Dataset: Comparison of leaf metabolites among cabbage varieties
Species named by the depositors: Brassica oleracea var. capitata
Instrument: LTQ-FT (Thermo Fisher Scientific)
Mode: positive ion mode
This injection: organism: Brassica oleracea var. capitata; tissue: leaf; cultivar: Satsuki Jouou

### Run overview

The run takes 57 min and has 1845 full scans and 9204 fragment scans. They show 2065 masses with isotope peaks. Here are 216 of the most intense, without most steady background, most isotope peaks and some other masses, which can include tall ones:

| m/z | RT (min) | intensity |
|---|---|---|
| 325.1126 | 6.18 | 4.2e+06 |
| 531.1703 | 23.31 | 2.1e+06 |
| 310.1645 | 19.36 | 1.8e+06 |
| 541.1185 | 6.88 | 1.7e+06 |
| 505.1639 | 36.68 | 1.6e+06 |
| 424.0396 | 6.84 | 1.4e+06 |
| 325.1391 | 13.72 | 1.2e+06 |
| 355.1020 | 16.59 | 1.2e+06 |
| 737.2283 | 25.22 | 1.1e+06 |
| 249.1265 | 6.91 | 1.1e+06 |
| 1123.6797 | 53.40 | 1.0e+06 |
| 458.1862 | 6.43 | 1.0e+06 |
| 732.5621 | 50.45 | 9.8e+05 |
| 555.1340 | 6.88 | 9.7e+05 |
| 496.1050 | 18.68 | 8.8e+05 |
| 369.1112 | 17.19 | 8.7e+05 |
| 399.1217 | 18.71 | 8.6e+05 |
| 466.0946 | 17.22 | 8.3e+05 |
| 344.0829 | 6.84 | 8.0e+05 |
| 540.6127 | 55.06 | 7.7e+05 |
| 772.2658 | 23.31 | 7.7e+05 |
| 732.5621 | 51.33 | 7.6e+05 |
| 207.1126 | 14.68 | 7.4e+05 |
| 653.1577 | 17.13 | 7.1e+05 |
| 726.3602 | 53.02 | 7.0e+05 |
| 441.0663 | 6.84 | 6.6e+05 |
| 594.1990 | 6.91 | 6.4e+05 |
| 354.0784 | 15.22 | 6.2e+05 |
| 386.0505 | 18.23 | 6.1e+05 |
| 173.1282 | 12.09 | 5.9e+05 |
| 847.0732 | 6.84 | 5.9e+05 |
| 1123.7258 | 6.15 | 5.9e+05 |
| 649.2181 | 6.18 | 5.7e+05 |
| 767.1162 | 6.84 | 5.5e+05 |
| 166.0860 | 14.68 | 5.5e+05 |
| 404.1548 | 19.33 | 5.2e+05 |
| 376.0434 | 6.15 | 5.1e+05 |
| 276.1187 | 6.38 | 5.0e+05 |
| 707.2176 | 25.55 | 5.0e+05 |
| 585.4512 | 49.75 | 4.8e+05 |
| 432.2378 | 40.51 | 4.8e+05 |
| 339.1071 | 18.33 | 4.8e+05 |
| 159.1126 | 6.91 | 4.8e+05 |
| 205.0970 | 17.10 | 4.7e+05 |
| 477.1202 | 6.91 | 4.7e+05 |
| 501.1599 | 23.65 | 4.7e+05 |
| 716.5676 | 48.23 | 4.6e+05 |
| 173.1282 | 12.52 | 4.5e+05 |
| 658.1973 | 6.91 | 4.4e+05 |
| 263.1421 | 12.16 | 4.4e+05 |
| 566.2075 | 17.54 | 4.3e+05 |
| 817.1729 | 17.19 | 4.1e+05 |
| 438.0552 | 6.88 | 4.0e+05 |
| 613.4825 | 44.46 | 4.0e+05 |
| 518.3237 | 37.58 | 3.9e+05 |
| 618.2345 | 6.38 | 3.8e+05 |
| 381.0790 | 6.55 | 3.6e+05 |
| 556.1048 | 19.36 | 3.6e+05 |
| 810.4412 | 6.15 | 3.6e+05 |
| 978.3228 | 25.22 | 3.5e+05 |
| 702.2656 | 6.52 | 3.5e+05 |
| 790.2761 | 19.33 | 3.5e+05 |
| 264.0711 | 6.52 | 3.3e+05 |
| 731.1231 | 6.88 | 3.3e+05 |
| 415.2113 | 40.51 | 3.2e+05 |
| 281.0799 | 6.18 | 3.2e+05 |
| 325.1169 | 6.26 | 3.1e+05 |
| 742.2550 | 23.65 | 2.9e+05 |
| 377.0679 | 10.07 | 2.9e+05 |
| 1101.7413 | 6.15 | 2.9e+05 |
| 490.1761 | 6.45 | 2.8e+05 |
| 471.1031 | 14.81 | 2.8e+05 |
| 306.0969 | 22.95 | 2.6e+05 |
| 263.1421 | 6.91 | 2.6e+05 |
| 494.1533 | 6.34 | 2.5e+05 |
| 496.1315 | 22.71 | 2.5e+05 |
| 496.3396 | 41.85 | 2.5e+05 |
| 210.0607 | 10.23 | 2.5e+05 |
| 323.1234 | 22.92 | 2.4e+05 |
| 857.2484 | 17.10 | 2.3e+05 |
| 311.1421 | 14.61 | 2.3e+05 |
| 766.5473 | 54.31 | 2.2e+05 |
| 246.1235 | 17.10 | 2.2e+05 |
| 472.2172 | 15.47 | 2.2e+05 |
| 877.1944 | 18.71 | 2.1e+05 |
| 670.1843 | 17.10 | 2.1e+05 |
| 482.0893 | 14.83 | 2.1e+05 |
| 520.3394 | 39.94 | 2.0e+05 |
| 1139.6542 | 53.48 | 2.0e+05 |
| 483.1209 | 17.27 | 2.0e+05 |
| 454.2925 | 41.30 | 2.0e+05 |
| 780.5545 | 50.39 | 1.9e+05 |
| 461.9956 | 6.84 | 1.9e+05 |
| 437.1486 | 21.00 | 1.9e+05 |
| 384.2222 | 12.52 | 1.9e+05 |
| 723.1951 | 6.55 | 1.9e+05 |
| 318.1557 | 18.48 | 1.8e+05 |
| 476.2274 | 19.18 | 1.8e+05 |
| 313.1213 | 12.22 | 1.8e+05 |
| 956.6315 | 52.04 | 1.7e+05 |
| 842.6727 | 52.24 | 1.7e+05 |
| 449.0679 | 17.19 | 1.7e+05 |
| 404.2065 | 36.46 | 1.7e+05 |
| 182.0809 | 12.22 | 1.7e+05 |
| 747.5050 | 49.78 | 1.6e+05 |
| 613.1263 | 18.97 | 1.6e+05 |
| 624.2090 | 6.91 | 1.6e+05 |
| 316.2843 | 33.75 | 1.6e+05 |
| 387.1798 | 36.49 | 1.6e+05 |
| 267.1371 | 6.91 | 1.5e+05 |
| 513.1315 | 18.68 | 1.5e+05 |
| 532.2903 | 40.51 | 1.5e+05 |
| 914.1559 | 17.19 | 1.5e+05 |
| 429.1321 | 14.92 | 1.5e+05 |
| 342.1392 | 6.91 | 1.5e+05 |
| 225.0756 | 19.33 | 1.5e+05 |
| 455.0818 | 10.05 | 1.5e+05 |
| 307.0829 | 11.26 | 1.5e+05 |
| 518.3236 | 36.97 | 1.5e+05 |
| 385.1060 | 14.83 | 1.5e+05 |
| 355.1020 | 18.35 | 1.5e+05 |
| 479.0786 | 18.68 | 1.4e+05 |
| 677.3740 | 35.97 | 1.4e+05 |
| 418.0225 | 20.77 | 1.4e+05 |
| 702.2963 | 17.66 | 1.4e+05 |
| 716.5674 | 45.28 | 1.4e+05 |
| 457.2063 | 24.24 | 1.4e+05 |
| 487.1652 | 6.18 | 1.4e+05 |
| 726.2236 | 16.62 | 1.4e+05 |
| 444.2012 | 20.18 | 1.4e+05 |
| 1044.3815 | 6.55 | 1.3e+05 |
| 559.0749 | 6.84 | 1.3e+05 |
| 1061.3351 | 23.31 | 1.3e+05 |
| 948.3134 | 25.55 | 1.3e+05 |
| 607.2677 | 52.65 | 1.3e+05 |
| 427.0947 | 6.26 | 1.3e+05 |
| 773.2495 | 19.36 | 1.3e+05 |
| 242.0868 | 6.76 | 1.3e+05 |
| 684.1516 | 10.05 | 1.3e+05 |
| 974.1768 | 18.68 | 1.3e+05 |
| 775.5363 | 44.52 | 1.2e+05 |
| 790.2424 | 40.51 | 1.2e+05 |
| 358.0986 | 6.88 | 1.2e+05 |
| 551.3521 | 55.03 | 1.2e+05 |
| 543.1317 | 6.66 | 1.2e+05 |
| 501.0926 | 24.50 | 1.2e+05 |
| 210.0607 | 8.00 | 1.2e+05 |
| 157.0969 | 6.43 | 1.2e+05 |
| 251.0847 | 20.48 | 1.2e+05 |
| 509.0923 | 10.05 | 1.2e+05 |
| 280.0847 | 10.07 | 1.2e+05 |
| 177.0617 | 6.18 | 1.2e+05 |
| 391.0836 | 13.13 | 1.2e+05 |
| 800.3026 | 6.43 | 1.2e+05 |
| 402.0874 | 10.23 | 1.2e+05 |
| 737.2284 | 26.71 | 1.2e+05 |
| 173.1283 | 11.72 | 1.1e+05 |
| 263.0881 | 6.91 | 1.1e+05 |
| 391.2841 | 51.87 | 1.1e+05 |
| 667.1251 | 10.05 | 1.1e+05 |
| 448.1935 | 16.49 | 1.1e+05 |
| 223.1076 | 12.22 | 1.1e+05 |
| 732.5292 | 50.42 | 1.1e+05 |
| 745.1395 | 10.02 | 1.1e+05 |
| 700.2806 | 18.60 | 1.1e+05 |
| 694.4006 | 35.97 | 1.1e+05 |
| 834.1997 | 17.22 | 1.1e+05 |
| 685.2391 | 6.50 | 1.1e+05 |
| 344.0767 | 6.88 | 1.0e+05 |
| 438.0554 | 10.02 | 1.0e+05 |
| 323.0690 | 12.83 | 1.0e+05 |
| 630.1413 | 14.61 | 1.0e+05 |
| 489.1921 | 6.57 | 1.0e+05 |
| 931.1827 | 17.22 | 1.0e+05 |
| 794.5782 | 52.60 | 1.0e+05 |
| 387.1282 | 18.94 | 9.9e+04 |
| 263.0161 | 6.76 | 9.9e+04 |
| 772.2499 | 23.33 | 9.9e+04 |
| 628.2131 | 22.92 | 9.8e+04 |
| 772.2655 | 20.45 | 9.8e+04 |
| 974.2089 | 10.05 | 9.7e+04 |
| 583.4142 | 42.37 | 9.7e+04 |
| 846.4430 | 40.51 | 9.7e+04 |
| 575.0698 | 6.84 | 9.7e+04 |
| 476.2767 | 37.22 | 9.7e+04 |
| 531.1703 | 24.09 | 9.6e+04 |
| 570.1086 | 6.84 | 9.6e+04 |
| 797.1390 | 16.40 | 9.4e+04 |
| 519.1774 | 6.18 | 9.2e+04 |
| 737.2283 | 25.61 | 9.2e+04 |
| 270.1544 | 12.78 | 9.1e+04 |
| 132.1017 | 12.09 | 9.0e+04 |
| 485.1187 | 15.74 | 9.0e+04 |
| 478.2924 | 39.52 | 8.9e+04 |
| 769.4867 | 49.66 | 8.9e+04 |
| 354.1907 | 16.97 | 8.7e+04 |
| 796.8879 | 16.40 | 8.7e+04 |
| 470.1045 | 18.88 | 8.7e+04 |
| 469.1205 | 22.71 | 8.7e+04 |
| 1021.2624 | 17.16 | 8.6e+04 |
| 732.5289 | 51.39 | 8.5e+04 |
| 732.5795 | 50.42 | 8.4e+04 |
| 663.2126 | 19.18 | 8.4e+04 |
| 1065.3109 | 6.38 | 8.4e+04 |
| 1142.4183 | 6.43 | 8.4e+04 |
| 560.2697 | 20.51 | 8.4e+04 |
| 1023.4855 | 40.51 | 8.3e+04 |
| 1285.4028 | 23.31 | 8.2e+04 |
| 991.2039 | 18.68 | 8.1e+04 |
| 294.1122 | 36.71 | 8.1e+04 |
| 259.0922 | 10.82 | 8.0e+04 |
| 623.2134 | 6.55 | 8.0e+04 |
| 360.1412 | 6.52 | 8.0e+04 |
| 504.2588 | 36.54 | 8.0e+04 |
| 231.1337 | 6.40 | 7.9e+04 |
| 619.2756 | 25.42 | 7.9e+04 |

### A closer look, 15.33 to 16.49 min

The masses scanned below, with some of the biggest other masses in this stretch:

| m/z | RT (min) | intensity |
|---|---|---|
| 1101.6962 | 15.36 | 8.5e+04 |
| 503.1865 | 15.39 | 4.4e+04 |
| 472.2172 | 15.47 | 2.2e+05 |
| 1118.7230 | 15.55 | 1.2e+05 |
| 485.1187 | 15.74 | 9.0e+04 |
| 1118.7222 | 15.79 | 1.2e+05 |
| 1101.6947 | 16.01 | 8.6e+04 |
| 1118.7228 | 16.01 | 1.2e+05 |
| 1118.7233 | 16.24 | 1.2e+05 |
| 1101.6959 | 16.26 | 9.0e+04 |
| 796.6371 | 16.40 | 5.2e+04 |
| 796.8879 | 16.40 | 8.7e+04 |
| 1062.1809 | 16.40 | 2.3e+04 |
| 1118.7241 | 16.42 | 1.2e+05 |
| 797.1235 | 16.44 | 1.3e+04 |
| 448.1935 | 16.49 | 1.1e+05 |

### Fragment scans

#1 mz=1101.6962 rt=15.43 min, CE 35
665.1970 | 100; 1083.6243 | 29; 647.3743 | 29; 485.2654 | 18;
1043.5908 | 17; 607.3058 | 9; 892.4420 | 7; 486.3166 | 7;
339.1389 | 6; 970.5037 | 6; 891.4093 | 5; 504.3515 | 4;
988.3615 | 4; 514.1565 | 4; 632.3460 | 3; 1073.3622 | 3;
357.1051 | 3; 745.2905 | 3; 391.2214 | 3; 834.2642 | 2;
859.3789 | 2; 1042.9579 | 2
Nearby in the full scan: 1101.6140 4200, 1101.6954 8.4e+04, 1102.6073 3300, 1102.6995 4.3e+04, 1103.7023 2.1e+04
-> Tentatively Aureobasidin A, CCC(C)C1NC(=O)C2CCCN2C(=O)C(Cc2ccccc2)N(C)C(=O)C(Cc2ccccc2)NC(=O)C(C(C)C)N(C)C(=O)C(C(C)CC)OC(=O)C(C(C)(C)O)N(C)C(=O)C(CC(C)C)NC(=O)C(C(C)C)N(C)C1=O or a related isomer (C60H92N8O11, [M+H]+). Class: Peptidomimetics. This scan alone may not settle the call.
Peak formulas, by exact mass:
- m/z 665.1970 C29H29N8O11+

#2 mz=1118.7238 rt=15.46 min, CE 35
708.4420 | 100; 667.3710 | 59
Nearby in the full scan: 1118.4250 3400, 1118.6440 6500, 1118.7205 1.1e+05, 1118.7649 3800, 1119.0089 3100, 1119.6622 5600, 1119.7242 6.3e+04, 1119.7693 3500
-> Ion formula probably C60H96N9O11+. Another ion of the same compound would help confirm this.

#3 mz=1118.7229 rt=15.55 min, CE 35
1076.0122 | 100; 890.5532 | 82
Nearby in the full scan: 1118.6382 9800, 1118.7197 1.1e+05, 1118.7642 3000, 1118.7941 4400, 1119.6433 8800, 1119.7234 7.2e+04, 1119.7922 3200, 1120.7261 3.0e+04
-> Ion formula probably C60H96N9O11+. Another ion of the same compound would help confirm this. Some main peaks are unassigned, so the spectrum may be mixed.

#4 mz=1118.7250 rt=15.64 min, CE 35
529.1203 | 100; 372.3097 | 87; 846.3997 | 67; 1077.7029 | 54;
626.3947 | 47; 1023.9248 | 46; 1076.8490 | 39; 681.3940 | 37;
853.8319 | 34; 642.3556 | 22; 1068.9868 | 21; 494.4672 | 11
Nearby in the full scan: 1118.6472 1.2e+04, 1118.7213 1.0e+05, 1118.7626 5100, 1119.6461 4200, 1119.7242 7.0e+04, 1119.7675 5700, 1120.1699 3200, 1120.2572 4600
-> Ion formula probably C60H96N9O11+. Another ion of the same compound would help confirm this. Some main peaks are unassigned, so the spectrum may be mixed.

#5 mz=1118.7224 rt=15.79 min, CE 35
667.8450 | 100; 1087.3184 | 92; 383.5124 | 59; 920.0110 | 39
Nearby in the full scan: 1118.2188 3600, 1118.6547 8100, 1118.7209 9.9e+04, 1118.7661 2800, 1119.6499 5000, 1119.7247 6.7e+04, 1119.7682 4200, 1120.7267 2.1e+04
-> Ion formula probably C60H96N9O11+. Another ion of the same compound would help confirm this. Some main peaks are unassigned, so the spectrum may be mixed.

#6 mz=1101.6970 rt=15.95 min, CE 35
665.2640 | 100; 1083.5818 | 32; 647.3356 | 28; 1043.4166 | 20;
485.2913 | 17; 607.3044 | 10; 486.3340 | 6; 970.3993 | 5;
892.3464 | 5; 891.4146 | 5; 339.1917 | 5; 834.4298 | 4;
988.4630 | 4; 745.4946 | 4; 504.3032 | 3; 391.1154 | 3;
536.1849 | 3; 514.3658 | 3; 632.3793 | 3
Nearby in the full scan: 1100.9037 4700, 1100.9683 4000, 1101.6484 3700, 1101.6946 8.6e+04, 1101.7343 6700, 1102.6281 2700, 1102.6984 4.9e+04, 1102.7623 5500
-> Tentatively Aureobasidin A, CCC(C)C1NC(=O)C2CCCN2C(=O)C(Cc2ccccc2)N(C)C(=O)C(Cc2ccccc2)NC(=O)C(C(C)C)N(C)C(=O)C(C(C)CC)OC(=O)C(C(C)(C)O)N(C)C(=O)C(CC(C)C)NC(=O)C(C(C)C)N(C)C1=O or a related isomer (C60H92N8O11, [M+H]+). This scan alone may not settle the call.
Peak formulas, by exact mass:
- m/z 834.4298 C44H60N5O11+

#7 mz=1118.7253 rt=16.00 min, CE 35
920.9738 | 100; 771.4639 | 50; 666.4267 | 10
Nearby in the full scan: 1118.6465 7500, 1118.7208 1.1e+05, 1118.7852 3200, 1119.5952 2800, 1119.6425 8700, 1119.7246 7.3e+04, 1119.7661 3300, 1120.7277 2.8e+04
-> Ion formula probably C60H96N9O11+. Another ion of the same compound would help confirm this. Some main peaks are unassigned, so the spectrum may be mixed.

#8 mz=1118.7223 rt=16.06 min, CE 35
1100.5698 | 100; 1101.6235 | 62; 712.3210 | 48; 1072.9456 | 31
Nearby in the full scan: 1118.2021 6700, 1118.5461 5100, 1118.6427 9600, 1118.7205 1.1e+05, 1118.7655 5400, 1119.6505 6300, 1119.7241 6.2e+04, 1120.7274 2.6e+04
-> Ion formula probably C60H96N9O11+. Another ion of the same compound would help confirm this. Some main peaks are unassigned, so the spectrum may be mixed.

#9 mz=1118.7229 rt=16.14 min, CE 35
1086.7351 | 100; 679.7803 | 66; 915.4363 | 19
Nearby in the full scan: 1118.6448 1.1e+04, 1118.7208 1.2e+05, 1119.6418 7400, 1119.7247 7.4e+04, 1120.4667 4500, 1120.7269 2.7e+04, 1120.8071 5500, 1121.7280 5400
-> Ion formula probably C60H96N9O11+. Another ion of the same compound would help confirm this.

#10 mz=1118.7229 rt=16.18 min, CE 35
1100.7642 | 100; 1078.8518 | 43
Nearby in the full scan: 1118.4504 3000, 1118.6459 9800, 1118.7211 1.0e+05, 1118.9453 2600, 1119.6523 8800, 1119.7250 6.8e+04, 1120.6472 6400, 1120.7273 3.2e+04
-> Ion formula probably C60H96N9O11+. Another ion of the same compound would help confirm this. Some main peaks are unassigned, so the spectrum may be mixed.

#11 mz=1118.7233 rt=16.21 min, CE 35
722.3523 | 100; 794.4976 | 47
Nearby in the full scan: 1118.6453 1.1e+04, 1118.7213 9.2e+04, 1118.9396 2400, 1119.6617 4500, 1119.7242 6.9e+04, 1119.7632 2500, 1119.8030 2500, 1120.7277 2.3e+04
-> Ion formula probably C60H96N9O11+. Another ion of the same compound would help confirm this.

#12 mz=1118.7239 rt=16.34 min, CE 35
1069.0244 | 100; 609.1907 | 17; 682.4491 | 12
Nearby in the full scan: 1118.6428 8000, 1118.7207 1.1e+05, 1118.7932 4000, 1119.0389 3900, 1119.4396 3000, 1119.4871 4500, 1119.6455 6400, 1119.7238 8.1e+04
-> Ion formula probably C60H96N9O11+. Another ion of the same compound would help confirm this. Some main peaks are unassigned, so the spectrum may be mixed.

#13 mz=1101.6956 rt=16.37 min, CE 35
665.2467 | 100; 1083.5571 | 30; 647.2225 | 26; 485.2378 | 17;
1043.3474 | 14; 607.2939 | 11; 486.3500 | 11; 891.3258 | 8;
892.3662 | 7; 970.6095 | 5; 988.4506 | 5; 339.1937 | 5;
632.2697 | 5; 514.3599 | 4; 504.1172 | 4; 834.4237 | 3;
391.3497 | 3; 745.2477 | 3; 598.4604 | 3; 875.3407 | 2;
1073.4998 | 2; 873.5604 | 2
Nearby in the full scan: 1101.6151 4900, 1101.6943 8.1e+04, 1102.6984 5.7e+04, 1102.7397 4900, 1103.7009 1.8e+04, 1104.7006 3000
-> Tentatively Aureobasidin A, CCC(C)C1NC(=O)C2CCCN2C(=O)C(Cc2ccccc2)N(C)C(=O)C(Cc2ccccc2)NC(=O)C(C(C)C)N(C)C(=O)C(C(C)CC)OC(=O)C(C(C)(C)O)N(C)C(=O)C(CC(C)C)NC(=O)C(C(C)C)N(C)C1=O or a related isomer (C60H92N8O11, [M+H]+). Class: Peptidomimetics. This scan alone may not settle the call.
Peak formulas, by exact mass:
- m/z 665.2467 C33H37N4O11+

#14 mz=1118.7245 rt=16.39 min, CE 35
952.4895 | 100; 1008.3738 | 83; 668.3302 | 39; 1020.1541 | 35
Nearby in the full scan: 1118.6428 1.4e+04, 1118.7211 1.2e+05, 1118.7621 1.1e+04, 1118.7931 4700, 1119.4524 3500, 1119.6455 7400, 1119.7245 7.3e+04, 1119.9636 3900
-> Ion formula probably C60H96N9O11+. Another ion of the same compound would help confirm this. Some main peaks are unassigned, so the spectrum may be mixed.

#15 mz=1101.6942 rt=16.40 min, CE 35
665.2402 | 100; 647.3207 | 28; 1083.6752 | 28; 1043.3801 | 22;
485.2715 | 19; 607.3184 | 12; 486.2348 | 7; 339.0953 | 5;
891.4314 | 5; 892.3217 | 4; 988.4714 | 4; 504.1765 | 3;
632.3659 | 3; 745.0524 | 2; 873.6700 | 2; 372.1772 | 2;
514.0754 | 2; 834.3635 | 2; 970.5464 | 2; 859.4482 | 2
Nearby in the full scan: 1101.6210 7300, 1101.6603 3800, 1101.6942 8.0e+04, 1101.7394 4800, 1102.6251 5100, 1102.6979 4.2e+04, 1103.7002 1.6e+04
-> Tentatively Aureobasidin A, CCC(C)C1NC(=O)C2CCCN2C(=O)C(Cc2ccccc2)N(C)C(=O)C(Cc2ccccc2)NC(=O)C(C(C)C)N(C)C(=O)C(C(C)CC)OC(=O)C(C(C)(C)O)N(C)C(=O)C(CC(C)C)NC(=O)C(C(C)C)N(C)C1=O or a related isomer (C60H92N8O11, [M+H]+). Class: Peptidomimetics. This scan alone may not settle the call.
Peak formulas, by exact mass:
- m/z 1083.6752 C60H91N8O10+ loss of H2O
- m/z 665.2402 C33H37N4O11+

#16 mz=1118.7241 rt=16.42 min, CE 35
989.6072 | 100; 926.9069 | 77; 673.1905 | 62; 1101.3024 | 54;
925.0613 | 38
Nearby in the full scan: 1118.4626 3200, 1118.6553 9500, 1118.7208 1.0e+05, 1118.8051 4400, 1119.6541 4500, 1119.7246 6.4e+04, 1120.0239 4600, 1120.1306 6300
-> Ion formula probably C60H96N9O11+. Another ion of the same compound would help confirm this. Some main peaks are unassigned, so the spectrum may be mixed.

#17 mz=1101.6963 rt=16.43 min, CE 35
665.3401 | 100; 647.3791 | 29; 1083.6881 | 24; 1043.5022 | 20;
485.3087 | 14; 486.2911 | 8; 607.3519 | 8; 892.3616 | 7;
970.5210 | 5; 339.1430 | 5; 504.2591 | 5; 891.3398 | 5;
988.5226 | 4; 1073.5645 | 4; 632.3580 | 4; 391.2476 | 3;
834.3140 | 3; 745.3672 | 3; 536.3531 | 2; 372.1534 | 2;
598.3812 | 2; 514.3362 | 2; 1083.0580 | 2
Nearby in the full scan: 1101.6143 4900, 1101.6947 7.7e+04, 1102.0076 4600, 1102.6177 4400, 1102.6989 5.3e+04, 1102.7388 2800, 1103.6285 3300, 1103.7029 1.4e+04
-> Tentatively Aureobasidin A, CCC(C)C1NC(=O)C2CCCN2C(=O)C(Cc2ccccc2)N(C)C(=O)C(Cc2ccccc2)NC(=O)C(C(C)C)N(C)C(=O)C(C(C)CC)OC(=O)C(C(C)(C)O)N(C)C(=O)C(CC(C)C)NC(=O)C(C(C)C)N(C)C1=O or a related isomer (C60H92N8O11, [M+H]+). Class: Peptidomimetics. This scan alone may not settle the call.
Peak formulas, by exact mass:
- m/z 1083.6881 C60H91N8O10+ loss of H2O

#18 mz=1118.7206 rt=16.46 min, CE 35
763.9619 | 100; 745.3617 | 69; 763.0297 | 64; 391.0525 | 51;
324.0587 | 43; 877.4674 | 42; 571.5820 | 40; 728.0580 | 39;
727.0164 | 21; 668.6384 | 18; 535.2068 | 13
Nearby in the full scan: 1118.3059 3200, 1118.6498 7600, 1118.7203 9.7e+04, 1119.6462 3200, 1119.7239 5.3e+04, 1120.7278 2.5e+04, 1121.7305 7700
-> Composition C60H96N9O11+; not identified further. Another ion of the same compound would help confirm this. Some main peaks are unassigned, so the spectrum may be mixed.

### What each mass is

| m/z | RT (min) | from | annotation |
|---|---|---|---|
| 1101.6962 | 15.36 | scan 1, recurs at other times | tentatively Aureobasidin A or an isomer, C60H92N8O11 [M+H]+ (perhaps background, or a peak's tail) |
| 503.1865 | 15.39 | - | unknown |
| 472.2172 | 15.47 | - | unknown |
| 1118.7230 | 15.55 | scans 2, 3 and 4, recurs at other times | tentatively C60H96N9O11+ (perhaps background, or a peak's tail) |
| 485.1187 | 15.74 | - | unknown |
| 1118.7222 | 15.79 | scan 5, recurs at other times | tentatively C60H96N9O11+ (the spectrum may be mixed) (perhaps background, or a peak's tail) |
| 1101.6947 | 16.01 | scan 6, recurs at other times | tentatively Aureobasidin A or an isomer, C60H92N8O11 [M+H]+ (perhaps background, or a peak's tail) |
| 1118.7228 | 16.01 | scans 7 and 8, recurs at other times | tentatively C60H96N9O11+ (the spectrum may be mixed) (perhaps background, or a peak's tail) |
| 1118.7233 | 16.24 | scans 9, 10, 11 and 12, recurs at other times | tentatively C60H96N9O11+ (perhaps background, or a peak's tail) |
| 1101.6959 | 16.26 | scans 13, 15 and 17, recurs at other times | tentatively Aureobasidin A or an isomer, C60H92N8O11 [M+H]+ (perhaps background, or a peak's tail) |
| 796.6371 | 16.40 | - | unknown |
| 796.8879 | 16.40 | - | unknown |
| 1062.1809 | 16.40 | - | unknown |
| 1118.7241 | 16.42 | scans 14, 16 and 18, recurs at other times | tentatively C60H96N9O11+ (the spectrum may be mixed) (perhaps background, or a peak's tail) |
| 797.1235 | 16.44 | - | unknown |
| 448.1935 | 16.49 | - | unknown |